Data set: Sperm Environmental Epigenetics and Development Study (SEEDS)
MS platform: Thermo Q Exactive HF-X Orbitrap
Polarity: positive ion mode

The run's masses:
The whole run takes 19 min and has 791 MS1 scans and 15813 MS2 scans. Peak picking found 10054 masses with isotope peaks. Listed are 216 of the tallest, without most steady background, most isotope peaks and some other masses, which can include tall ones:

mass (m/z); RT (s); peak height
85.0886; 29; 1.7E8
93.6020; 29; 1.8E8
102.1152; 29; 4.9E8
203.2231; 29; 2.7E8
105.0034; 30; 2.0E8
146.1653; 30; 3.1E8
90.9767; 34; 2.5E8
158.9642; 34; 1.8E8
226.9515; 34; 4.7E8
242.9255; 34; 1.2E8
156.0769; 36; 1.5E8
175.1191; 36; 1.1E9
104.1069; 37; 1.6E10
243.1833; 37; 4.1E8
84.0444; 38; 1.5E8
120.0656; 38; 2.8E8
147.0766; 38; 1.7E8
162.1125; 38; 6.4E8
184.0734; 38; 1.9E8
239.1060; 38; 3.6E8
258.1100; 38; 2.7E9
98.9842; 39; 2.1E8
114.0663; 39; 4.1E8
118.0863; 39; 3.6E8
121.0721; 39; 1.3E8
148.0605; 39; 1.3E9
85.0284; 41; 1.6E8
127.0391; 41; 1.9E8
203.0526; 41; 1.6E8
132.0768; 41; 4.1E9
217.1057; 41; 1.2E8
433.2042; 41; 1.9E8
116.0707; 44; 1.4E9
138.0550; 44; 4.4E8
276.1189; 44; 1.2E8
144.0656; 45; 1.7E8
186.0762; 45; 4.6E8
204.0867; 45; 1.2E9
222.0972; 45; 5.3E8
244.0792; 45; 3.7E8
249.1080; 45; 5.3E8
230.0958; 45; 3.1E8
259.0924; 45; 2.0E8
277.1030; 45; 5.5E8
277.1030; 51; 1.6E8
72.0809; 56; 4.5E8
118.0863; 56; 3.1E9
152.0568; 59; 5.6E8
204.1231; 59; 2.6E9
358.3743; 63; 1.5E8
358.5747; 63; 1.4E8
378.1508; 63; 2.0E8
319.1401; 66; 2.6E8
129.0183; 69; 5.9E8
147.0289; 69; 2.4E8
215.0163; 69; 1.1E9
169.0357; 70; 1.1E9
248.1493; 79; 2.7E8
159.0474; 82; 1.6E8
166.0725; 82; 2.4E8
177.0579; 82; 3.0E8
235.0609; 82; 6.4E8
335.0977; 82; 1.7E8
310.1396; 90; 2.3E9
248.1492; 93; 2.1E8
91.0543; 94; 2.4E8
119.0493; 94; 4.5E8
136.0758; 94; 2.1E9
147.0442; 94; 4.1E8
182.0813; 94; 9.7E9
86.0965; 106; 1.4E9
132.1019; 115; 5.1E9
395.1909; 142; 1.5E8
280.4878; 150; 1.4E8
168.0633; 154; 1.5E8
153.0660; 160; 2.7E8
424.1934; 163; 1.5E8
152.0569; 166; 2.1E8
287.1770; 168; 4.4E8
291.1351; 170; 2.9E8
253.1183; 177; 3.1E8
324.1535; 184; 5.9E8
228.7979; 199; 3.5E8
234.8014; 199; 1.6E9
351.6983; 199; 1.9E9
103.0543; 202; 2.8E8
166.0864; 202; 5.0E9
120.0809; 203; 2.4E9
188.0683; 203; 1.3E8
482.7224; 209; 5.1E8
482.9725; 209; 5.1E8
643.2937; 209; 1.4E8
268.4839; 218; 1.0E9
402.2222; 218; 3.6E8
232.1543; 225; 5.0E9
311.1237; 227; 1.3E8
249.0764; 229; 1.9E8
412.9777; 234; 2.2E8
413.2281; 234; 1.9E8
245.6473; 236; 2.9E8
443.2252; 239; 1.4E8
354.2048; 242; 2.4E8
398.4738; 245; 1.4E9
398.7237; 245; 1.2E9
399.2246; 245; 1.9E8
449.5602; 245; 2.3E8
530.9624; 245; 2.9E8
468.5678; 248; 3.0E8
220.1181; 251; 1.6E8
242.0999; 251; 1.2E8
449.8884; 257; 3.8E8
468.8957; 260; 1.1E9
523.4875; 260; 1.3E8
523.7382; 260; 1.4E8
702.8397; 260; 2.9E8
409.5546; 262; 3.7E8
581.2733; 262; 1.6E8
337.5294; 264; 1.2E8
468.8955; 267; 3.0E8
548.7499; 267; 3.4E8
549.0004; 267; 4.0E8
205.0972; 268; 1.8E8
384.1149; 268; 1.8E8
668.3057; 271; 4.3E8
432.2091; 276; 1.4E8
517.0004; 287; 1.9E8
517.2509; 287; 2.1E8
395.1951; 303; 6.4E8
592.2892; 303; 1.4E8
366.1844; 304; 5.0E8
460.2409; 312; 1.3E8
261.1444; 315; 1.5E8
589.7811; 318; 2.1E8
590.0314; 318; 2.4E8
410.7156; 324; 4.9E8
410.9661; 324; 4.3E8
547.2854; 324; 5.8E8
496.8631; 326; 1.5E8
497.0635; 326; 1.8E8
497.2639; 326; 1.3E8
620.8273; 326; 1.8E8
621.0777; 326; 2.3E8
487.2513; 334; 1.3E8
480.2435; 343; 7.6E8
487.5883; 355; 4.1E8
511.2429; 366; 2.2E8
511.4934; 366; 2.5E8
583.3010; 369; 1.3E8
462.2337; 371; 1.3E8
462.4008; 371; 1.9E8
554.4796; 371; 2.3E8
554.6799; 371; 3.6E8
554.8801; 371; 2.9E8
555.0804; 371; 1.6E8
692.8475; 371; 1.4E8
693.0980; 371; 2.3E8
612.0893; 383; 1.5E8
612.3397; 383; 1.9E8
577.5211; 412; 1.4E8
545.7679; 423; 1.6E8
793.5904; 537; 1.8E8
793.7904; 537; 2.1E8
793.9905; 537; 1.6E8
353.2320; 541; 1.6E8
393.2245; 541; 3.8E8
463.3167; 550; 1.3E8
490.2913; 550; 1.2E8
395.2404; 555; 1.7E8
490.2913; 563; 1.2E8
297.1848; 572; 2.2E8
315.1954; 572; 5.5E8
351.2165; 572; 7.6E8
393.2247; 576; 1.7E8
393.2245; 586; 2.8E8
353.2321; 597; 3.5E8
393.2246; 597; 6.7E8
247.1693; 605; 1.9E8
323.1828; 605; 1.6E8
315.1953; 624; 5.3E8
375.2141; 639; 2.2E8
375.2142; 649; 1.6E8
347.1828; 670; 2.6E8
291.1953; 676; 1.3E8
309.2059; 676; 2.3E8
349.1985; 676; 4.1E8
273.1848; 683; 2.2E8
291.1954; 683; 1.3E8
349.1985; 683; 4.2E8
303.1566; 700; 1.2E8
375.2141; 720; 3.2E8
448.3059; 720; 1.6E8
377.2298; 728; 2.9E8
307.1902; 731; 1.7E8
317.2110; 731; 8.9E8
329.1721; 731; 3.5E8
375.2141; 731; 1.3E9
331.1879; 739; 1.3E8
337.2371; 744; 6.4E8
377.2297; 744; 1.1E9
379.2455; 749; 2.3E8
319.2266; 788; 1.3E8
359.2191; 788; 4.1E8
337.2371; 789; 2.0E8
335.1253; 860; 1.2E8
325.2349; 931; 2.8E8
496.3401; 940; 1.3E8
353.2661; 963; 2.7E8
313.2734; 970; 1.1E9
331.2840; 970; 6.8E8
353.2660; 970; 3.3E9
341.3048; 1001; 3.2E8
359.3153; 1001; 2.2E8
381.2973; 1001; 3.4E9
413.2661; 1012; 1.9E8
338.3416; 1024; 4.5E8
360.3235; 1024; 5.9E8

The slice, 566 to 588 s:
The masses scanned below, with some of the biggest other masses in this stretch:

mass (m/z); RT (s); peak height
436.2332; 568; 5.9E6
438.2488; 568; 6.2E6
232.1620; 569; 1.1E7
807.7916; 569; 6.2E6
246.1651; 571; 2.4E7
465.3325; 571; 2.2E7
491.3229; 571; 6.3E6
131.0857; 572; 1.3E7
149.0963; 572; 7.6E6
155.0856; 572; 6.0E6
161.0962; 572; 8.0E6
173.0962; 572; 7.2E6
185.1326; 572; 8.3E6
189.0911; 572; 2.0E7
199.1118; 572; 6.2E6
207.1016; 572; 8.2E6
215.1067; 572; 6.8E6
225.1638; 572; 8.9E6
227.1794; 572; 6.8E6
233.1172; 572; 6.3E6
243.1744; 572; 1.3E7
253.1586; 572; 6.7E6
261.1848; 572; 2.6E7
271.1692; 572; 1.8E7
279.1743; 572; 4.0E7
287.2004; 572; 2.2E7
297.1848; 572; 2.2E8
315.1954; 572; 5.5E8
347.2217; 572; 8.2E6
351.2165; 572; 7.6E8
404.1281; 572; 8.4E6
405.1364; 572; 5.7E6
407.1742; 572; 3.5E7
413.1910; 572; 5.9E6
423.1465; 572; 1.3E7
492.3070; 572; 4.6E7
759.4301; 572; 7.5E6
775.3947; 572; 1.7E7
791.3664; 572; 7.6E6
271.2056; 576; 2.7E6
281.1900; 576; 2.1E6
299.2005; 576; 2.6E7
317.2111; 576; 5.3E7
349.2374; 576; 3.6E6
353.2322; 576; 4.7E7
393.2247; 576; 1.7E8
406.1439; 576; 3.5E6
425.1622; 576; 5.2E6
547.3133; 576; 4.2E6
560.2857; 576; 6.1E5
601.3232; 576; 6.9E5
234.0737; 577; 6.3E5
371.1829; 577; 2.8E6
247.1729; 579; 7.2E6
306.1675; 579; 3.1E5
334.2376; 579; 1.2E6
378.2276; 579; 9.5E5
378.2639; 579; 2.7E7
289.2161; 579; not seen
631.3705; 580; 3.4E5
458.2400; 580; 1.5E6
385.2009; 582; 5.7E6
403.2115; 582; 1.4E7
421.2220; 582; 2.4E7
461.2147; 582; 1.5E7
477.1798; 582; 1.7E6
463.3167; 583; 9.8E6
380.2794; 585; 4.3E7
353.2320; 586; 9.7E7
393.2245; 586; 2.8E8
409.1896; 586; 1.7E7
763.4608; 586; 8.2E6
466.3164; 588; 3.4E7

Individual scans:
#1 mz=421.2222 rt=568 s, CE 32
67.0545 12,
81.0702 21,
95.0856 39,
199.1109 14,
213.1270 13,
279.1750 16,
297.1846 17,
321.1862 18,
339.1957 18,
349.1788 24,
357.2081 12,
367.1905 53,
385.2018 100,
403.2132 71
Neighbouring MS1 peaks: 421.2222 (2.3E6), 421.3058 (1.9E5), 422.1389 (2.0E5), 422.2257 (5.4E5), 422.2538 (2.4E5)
Tentative composition C23H33O7+. Estimated probability 0.81.
Candidates for C23H32O7 [M+H]+, with the chance of each: Strophadogenin, CC12CCC3C(CCC4(O)CC(O)CCC34C=O)C1(O)CC(O)C2C1=CC(=O)OC1 4%; CC12CCC3C(CCC4(O)CC(O)CCC34C(=O)O)C1(O)CCC2C1=CC(=O)OC1 3%; CC12C(O)CC3C(CCC4(O)CC(O)CCC34C=O)C1(O)CCC2C1=CC(=O)OC1 3%; none of these 90%
Annotated peaks: 67.0545 C5H7+; 81.0702 C6H9+; 95.0856 C7H11+; 213.1270 C15H17O+; 279.1750 C20H23O+; 297.1846 C20H25O2+; 321.1862 C22H25O2+; 339.1957 C22H27O3+; 367.1905 C23H27O4+ (loss of 3 H2O); 385.2018 C23H29O5+ (loss of 2 H2O); 403.2132 C23H31O6+ (loss of H2O)

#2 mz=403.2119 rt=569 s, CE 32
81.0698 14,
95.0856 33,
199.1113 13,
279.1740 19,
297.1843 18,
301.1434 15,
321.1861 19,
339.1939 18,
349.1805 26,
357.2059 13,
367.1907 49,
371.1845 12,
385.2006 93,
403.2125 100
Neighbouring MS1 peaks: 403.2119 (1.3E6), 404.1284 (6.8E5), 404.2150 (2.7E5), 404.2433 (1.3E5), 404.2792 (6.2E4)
Comes out with scan 1, and together they fit one molecule, C23H32O7, as [M+H]+ there and [M+H-H2O]+ here. The ion is then C23H31O6+.
Annotated peaks: 81.0698 C6H9+; 95.0856 C7H11+; 199.1113 C14H15O+; 279.1740 C20H23O+; 297.1843 C20H25O2+; 301.1434 C18H21O4+; 321.1861 C22H25O2+; 349.1805 C23H25O3+ (loss of 3 H2O); 357.2059 C22H29O4+ (loss of CH2O2); 367.1907 C23H27O4+ (loss of 2 H2O); 371.1845 C22H27O5+ (loss of CH4O); 385.2006 C23H29O5+ (loss of H2O); 403.2125 C23H31O6+ (precursor)

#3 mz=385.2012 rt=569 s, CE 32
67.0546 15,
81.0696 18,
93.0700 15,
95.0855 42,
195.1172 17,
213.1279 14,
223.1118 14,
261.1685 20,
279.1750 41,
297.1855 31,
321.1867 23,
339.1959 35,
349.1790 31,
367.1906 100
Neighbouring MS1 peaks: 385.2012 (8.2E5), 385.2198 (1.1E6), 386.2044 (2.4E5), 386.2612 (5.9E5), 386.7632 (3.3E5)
Elutes with scan 1, and together they fit one molecule, C23H32O7, as [M+H]+ there and [M+H-2H2O]+ here. That would make the ion C23H29O5+.
Annotated peaks: 67.0546 C5H7+; 81.0696 C6H9+; 93.0700 C7H9+; 95.0855 C7H11+; 195.1172 C15H15+; 213.1279 C15H17O+; 223.1118 C16H15O+; 279.1750 C20H23O+; 297.1855 C20H25O2+ (loss of C3H4O3); 339.1959 C22H27O3+ (loss of CH2O2); 349.1790 C23H25O3+ (loss of 2 H2O); 367.1906 C23H27O4+ (loss of H2O)

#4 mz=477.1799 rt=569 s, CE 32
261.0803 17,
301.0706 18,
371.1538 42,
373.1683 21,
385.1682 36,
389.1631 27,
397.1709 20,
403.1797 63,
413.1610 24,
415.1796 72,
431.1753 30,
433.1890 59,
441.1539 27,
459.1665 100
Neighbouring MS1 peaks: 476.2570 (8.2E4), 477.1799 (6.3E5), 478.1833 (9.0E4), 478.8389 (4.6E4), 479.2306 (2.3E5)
Neutral losses: CH2O2 to 431.1753, C2H2O3 to 403.1797. Formula: undetermined. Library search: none.

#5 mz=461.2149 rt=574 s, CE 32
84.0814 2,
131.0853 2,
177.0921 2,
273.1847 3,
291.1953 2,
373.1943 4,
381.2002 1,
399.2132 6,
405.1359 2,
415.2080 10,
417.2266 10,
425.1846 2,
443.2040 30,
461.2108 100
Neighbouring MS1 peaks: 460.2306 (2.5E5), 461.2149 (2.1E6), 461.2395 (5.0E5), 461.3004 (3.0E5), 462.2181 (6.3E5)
Neutral losses: H2O to 443.2040, CO2 to 417.2266. Small ions: 131.0853 C10H11+, 84.0814 C5H10N+. Formula: undetermined. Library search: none.

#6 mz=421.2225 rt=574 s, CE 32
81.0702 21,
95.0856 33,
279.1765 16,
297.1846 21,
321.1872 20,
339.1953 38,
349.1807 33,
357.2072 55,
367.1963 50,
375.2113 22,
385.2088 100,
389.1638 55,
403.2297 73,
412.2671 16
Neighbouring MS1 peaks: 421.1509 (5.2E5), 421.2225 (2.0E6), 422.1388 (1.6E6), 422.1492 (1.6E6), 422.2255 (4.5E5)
Neutral losses: CH2O2 + H2O to 357.2072. Small ions: 95.0856 C7H11+, 81.0702 C6H9+. Formula: undetermined. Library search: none.

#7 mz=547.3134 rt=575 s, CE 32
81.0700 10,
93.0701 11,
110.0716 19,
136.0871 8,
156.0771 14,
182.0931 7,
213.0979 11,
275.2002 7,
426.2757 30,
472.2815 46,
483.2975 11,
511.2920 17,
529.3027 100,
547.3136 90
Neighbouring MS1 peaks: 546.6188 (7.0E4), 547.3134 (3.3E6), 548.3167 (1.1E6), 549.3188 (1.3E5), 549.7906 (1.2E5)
Ion C28H43N4O7+, likely [M+H]+ of C28H42N4O7; structure open. Estimated probability 0.83.
Annotated peaks: 81.0700 C6H9+; 93.0701 C7H9+; 110.0716 C5H8N3+; 136.0871 C7H10N3+; 156.0771 C6H10N3O2+; 182.0931 C8H12N3O2+; 275.2002 C18H27O2+; 426.2757 C25H36N3O3+; 472.2815 C26H38N3O5+ (loss of C2H5NO2); 483.2975 C27H39N4O4+ (loss of CH2O2 + H2O); 511.2920 C28H39N4O5+ (loss of 2 H2O); 529.3027 C28H41N4O6+ (loss of H2O); 547.3136 C28H43N4O7+ (precursor)

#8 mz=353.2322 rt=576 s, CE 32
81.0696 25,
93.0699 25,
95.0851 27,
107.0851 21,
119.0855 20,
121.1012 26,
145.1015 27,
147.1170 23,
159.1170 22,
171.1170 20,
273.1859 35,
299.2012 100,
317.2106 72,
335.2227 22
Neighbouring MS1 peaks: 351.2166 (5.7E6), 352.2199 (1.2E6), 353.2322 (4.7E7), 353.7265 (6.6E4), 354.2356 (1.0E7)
Level 3: related to the [M+H]+ ion of 16,16-dimethyl Prostaglandin E1, CCCCC(C)(C)C(O)C=CC1C(O)CC(=O)C1CCCCCCC(=O)O, with -C2H6 (-30.0470 Da). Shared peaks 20, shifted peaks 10. Formula C20H32O5, [M+H]+. The formula is firmer than the structure.
Annotated peaks: 81.0696 C6H9+; 93.0699 C7H9+; 95.0851 C7H11+; 107.0851 C8H11+; 121.1012 C9H13+; 145.1015 C11H13+; 147.1170 C11H15+; 159.1170 C12H15+; 171.1170 C13H15+; 273.1859 C18H25O2+; 299.2012 C20H27O2+ (loss of 3 H2O); 317.2106 C20H29O3+ (loss of 2 H2O); 335.2227 C20H31O4+ (loss of H2O)

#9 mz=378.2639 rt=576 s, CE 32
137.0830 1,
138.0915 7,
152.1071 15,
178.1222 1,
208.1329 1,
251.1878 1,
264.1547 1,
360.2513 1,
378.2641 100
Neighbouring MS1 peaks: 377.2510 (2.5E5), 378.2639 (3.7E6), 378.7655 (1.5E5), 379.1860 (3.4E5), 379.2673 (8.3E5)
Ion formula C22H36NO4+; adduct and structure open. Estimated probability 0.99.
Annotated peaks: 138.0915 C8H12NO+; 152.1071 C9H14NO+; 178.1222 C11H16NO+; 208.1329 C12H18NO2+; 378.2641 C22H36NO4+ (precursor)

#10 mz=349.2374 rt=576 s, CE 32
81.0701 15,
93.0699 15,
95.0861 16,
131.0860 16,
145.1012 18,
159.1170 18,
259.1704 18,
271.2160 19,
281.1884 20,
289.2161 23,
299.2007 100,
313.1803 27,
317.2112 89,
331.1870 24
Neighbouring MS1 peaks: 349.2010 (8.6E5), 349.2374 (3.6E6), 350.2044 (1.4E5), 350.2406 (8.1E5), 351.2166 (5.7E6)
Ion formula C21H33O4+; adduct and structure open. Estimated probability 1.00.
Annotated peaks: 81.0701 C6H9+; 93.0699 C7H9+; 95.0861 C7H11+; 131.0860 C10H11+; 145.1012 C11H13+; 159.1170 C12H15+; 259.1704 C17H23O2+ (loss of C4H10O2); 289.2161 C19H29O2+ (loss of C2H4O2); 299.2007 C20H27O2+; 317.2112 C20H29O3+ (loss of CH4O)

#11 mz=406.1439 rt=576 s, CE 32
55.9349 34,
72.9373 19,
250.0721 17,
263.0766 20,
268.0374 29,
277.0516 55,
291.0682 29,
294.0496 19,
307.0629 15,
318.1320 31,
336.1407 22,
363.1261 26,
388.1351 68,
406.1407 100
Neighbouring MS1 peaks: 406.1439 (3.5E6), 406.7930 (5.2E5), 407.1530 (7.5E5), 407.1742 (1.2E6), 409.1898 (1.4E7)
Formula: undetermined. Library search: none.

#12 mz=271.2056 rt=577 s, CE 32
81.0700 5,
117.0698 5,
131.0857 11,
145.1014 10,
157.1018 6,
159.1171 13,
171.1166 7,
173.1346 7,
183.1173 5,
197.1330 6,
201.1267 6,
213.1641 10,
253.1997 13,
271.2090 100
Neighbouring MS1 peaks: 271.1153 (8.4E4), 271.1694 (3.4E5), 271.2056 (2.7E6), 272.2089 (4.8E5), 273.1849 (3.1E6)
Small ions: 171.1166 C13H15+, 159.1171 C12H15+, 157.1018 C12H13+, 145.1014 C11H13+, 131.0857 C10H11+, 117.0698 C9H9+, 81.0700 C6H9+. Formula: undetermined. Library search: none.

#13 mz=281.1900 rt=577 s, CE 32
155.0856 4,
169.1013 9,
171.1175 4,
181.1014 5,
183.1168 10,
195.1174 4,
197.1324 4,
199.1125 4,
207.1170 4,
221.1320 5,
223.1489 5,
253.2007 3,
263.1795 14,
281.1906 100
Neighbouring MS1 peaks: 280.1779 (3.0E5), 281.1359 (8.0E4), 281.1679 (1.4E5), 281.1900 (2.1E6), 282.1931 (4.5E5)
Ion formula C20H25O+; adduct and structure open. Estimated probability 0.99.
Annotated peaks: 155.0856 C12H11+; 169.1013 C13H13+; 171.1175 C13H15+; 181.1014 C14H13+; 183.1168 C14H15+ (loss of C6H10O); 195.1174 C15H15+ (loss of C5H10O); 197.1324 C15H17+ (loss of C5H8O); 199.1125 C14H15O+ (loss of C6H10); 207.1170 C16H15+ (loss of C4H10O); 221.1320 C17H17+ (loss of C3H8O); 223.1489 C17H19+ (loss of C3H6O); 263.1795 C20H23+ (loss of H2O); 281.1906 C20H25O+ (precursor)

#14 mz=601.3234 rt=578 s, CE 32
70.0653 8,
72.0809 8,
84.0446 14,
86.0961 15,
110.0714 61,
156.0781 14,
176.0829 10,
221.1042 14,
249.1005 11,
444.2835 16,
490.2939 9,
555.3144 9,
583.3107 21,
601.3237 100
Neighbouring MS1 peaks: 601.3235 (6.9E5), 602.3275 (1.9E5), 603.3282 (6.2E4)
Small ions: 110.0714 C5H8N3+, 86.0961 C5H12N+, 84.0446 C4H6NO+, 72.0809 C4H10N+, 70.0653 C4H8N+. Often a marker: 110.0714 (histidine immonium), 86.0961 (leucine or isoleucine immonium), 84.0446 (glutamate or glutamine fragment); isomers are possible. Formula: undetermined. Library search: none.

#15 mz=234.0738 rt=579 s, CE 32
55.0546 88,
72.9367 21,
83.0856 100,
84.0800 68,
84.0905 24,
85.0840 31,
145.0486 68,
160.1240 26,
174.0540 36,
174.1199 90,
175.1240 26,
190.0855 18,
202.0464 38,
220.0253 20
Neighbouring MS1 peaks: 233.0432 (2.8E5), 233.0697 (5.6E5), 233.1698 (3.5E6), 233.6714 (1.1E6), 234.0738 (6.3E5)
Tentative composition C10H13NNaO4+. This scan alone may not settle the call. The spectrum may be mixed.

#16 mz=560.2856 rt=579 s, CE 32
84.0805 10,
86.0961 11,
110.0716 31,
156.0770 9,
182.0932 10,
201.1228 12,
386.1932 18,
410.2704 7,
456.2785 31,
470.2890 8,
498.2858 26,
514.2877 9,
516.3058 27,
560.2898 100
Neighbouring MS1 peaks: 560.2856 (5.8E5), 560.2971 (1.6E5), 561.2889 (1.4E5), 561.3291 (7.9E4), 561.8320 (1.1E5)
Small ions: 156.0770 C6H10N3O2+, 110.0716 C5H8N3+, 86.0961 C5H12N+, 84.0805 C5H10N+. Often a marker: 110.0716 (histidine immonium), 86.0961 (leucine or isoleucine immonium), 84.0805 (lysine or pipecolate immonium); isomers are possible. Formula: undetermined. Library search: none.

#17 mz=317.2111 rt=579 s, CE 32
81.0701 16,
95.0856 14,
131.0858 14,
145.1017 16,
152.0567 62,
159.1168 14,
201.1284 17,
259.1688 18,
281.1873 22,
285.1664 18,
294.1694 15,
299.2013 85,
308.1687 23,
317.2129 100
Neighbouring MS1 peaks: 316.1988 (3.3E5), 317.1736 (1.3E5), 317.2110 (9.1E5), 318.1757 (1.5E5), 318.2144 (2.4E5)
Ion formula C20H29O3+; adduct and structure open. Estimated probability 1.00.
Annotated peaks: 81.0701 C6H9+; 95.0856 C7H11+; 131.0858 C10H11+; 145.1017 C11H13+; 159.1168 C12H15+; 201.1284 C14H17O+; 259.1688 C17H23O2+ (loss of C3H6O); 299.2013 C20H27O2+ (loss of H2O); 317.2129 C20H29O3+ (precursor)

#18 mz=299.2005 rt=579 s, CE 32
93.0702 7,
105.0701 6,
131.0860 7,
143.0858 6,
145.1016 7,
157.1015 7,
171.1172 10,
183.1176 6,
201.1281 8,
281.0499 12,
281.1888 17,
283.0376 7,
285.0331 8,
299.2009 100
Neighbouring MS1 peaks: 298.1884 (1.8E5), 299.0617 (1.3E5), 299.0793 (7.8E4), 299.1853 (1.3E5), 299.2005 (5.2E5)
Small ions: 171.1172 C13H15+, 157.1015 C12H13+, 145.1016 C11H13+, 143.0858 C11H11+, 131.0860 C10H11+, 105.0701 C8H9+, 93.0702 C7H9+. Formula: undetermined. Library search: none.

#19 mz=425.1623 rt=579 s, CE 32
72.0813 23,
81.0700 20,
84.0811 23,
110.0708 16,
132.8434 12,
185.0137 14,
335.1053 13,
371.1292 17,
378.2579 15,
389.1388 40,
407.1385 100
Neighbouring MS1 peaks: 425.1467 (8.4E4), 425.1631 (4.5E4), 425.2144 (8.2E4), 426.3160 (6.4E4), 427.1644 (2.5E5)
Small ions: 110.0708 C5H8N3+, 84.0811 C5H10N+, 81.0700 C6H9+, 72.0813 C4H10N+. Often a marker: 110.0708 (histidine immonium), 84.0811 (lysine or pipecolate immonium); isomers are possible. Formula: undetermined. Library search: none. The spectrum may be mixed.

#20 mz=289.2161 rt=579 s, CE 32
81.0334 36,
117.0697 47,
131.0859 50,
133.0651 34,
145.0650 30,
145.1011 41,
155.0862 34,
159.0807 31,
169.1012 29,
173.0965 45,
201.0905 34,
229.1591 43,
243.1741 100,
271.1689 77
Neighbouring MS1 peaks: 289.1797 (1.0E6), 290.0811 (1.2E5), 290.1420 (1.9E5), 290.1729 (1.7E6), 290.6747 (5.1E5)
Ion formula C19H29O2+; adduct and structure open. Estimated probability 0.97.
Annotated peaks: 81.0334 C5H5O+; 117.0697 C9H9+; 131.0859 C10H11+; 133.0651 C9H9O+; 145.0650 C10H9O+; 145.1011 C11H13+; 155.0862 C12H11+; 159.0807 C11H11O+; 173.0965 C12H13O+; 229.1591 C16H21O+ (loss of C3H8O); 243.1741 C17H23O+ (loss of C2H6O)

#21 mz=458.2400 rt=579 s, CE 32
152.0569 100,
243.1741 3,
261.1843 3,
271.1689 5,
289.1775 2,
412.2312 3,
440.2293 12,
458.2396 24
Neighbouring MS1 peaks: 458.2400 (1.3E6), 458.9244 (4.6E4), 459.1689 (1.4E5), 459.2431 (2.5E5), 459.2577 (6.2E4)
Neutral losses: H2O to 440.2293. Formula: undetermined. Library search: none.

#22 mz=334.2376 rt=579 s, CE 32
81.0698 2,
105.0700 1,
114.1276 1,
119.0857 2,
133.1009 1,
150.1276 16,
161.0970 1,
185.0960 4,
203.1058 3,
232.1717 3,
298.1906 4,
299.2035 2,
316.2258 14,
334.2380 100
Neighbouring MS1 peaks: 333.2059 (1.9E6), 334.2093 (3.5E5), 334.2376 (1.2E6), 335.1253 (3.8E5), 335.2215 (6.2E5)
Ion formula C20H32NO3+; adduct and structure open.

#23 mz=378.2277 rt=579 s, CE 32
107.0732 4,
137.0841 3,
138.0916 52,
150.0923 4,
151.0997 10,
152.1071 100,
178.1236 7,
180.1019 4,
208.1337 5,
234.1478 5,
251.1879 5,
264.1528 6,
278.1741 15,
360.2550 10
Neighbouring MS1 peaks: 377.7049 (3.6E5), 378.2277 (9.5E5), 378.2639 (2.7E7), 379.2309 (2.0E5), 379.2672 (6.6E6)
Tentative composition C21H32NO5+. Estimated probability 0.81. The spectrum may be mixed.
Annotated peaks: 138.0916 C8H12NO+; 150.0923 C9H12NO+; 151.0997 C9H13NO+•; 152.1071 C9H14NO+; 178.1236 C11H16NO+; 208.1337 C12H18NO2+

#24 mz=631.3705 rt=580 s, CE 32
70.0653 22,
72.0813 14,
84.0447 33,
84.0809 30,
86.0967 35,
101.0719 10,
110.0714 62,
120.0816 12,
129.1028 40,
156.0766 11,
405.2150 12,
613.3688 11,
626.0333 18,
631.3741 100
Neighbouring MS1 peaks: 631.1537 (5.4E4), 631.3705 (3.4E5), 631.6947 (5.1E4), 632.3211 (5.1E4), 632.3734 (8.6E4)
Small ions: 156.0766 C6H10N3O2+, 129.1028 C6H13N2O+, 110.0714 C5H8N3+, 86.0967 C5H12N+, 84.0809 C5H10N+, 84.0447 C4H6NO+, 72.0813 C4H10N+, 70.0653 C4H8N+. Often a marker: 110.0714 (histidine immonium), 86.0967 (leucine or isoleucine immonium), 84.0809 (lysine or pipecolate immonium); isomers are possible. Formula: undetermined. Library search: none.

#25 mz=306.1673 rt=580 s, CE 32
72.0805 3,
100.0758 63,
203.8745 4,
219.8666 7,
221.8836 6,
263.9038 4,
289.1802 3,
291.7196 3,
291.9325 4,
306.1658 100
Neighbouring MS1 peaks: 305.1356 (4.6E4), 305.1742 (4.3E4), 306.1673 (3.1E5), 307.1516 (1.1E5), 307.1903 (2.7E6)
Small ions: 100.0758 C5H10NO+. Formula candidates: C15H25NNaO4+ 0.11. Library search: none.

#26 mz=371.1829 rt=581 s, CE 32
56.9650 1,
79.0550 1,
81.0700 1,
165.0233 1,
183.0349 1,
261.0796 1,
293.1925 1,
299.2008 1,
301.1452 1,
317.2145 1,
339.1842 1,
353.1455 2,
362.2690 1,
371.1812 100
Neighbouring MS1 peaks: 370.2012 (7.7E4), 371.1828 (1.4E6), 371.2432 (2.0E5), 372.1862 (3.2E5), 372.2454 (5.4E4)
Tentative composition C20H28NaO5+. This scan alone may not settle the call.

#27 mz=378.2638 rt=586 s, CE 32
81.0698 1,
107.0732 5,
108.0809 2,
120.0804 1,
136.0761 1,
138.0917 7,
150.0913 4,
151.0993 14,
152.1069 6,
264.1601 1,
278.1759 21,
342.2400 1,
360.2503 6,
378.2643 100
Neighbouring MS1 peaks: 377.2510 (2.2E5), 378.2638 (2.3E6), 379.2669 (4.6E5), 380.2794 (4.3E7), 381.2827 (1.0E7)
Ion formula C22H36NO4+; adduct and structure open. Estimated probability 0.98.
Annotated peaks: 81.0698 C6H9+; 107.0732 C7H9N+•; 108.0809 C7H10N+; 120.0804 C8H10N+; 136.0761 C8H10NO+; 138.0917 C8H12NO+; 150.0913 C9H12NO+; 151.0993 C9H13NO+•; 152.1069 C9H14NO+; 264.1601 C15H22NO3+; 278.1759 C16H24NO3+; 378.2643 C22H36NO4+ (precursor)

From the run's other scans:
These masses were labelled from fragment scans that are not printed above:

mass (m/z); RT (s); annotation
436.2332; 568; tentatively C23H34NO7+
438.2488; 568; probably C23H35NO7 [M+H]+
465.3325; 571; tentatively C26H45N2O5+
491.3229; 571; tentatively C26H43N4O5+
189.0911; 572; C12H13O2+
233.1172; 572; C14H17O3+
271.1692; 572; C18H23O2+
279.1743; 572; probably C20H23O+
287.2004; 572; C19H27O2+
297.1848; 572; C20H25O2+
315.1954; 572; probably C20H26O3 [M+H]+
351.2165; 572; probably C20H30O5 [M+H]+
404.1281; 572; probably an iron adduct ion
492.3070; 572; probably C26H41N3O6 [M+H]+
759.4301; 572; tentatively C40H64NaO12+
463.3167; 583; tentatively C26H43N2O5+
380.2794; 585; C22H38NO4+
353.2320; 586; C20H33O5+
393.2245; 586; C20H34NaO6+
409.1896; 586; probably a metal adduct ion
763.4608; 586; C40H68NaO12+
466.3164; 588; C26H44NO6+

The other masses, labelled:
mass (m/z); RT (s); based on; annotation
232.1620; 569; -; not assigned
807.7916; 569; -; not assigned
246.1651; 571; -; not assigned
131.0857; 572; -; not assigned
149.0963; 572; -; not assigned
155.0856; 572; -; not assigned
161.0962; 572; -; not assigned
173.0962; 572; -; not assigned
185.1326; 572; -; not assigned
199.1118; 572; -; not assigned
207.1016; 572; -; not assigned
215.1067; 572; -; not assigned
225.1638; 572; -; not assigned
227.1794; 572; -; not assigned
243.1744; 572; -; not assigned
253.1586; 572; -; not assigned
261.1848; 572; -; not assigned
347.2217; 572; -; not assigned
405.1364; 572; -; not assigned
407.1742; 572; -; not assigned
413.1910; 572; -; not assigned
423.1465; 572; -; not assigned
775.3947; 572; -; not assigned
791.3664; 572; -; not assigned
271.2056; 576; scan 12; not assigned
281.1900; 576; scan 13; C20H25O+
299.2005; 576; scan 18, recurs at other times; not assigned (perhaps background, or a peak's tail)
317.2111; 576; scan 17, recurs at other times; C20H29O3+ (perhaps background, or a peak's tail)
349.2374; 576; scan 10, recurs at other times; C21H33O4+ (perhaps background, or a peak's tail)
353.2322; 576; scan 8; probably C20H32O5 [M+H]+
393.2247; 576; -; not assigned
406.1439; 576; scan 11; not assigned
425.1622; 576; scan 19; not assigned
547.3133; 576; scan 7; probably C28H42N4O7 [M+H]+
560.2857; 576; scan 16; not assigned
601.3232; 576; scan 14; not assigned
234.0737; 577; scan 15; tentatively C10H13NNaO4+ (the spectrum may be mixed)
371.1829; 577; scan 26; tentatively C20H28NaO5+
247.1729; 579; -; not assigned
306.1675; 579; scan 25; not assigned
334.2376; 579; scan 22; probably C20H32NO3+
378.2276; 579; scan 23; tentatively C21H32NO5+ (the spectrum may be mixed)
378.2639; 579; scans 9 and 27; C22H36NO4+
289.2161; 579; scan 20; C19H29O2+ (not in the survey scan, so doubtful)
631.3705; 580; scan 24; not assigned
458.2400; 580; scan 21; not assigned
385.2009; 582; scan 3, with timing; probably [M+H-2H2O]+ of the molecule that gives 421.2220 (tentatively C23H32O7)
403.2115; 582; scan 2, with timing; probably [M+H-H2O]+ of the molecule that gives 421.2220 (tentatively C23H32O7)
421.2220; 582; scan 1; tentatively C23H33O7+, which with 403.2115 and 385.2009 fits [M+H]+ of C23H32O7
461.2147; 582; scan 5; not assigned
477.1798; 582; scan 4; not assigned

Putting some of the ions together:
- At 582 s, 3 masses probably come from one molecule, C23H32O7: 421.2220 [M+H]+, 403.2115 [M+H-H2O]+ and 385.2009 [M+H-2H2O]+.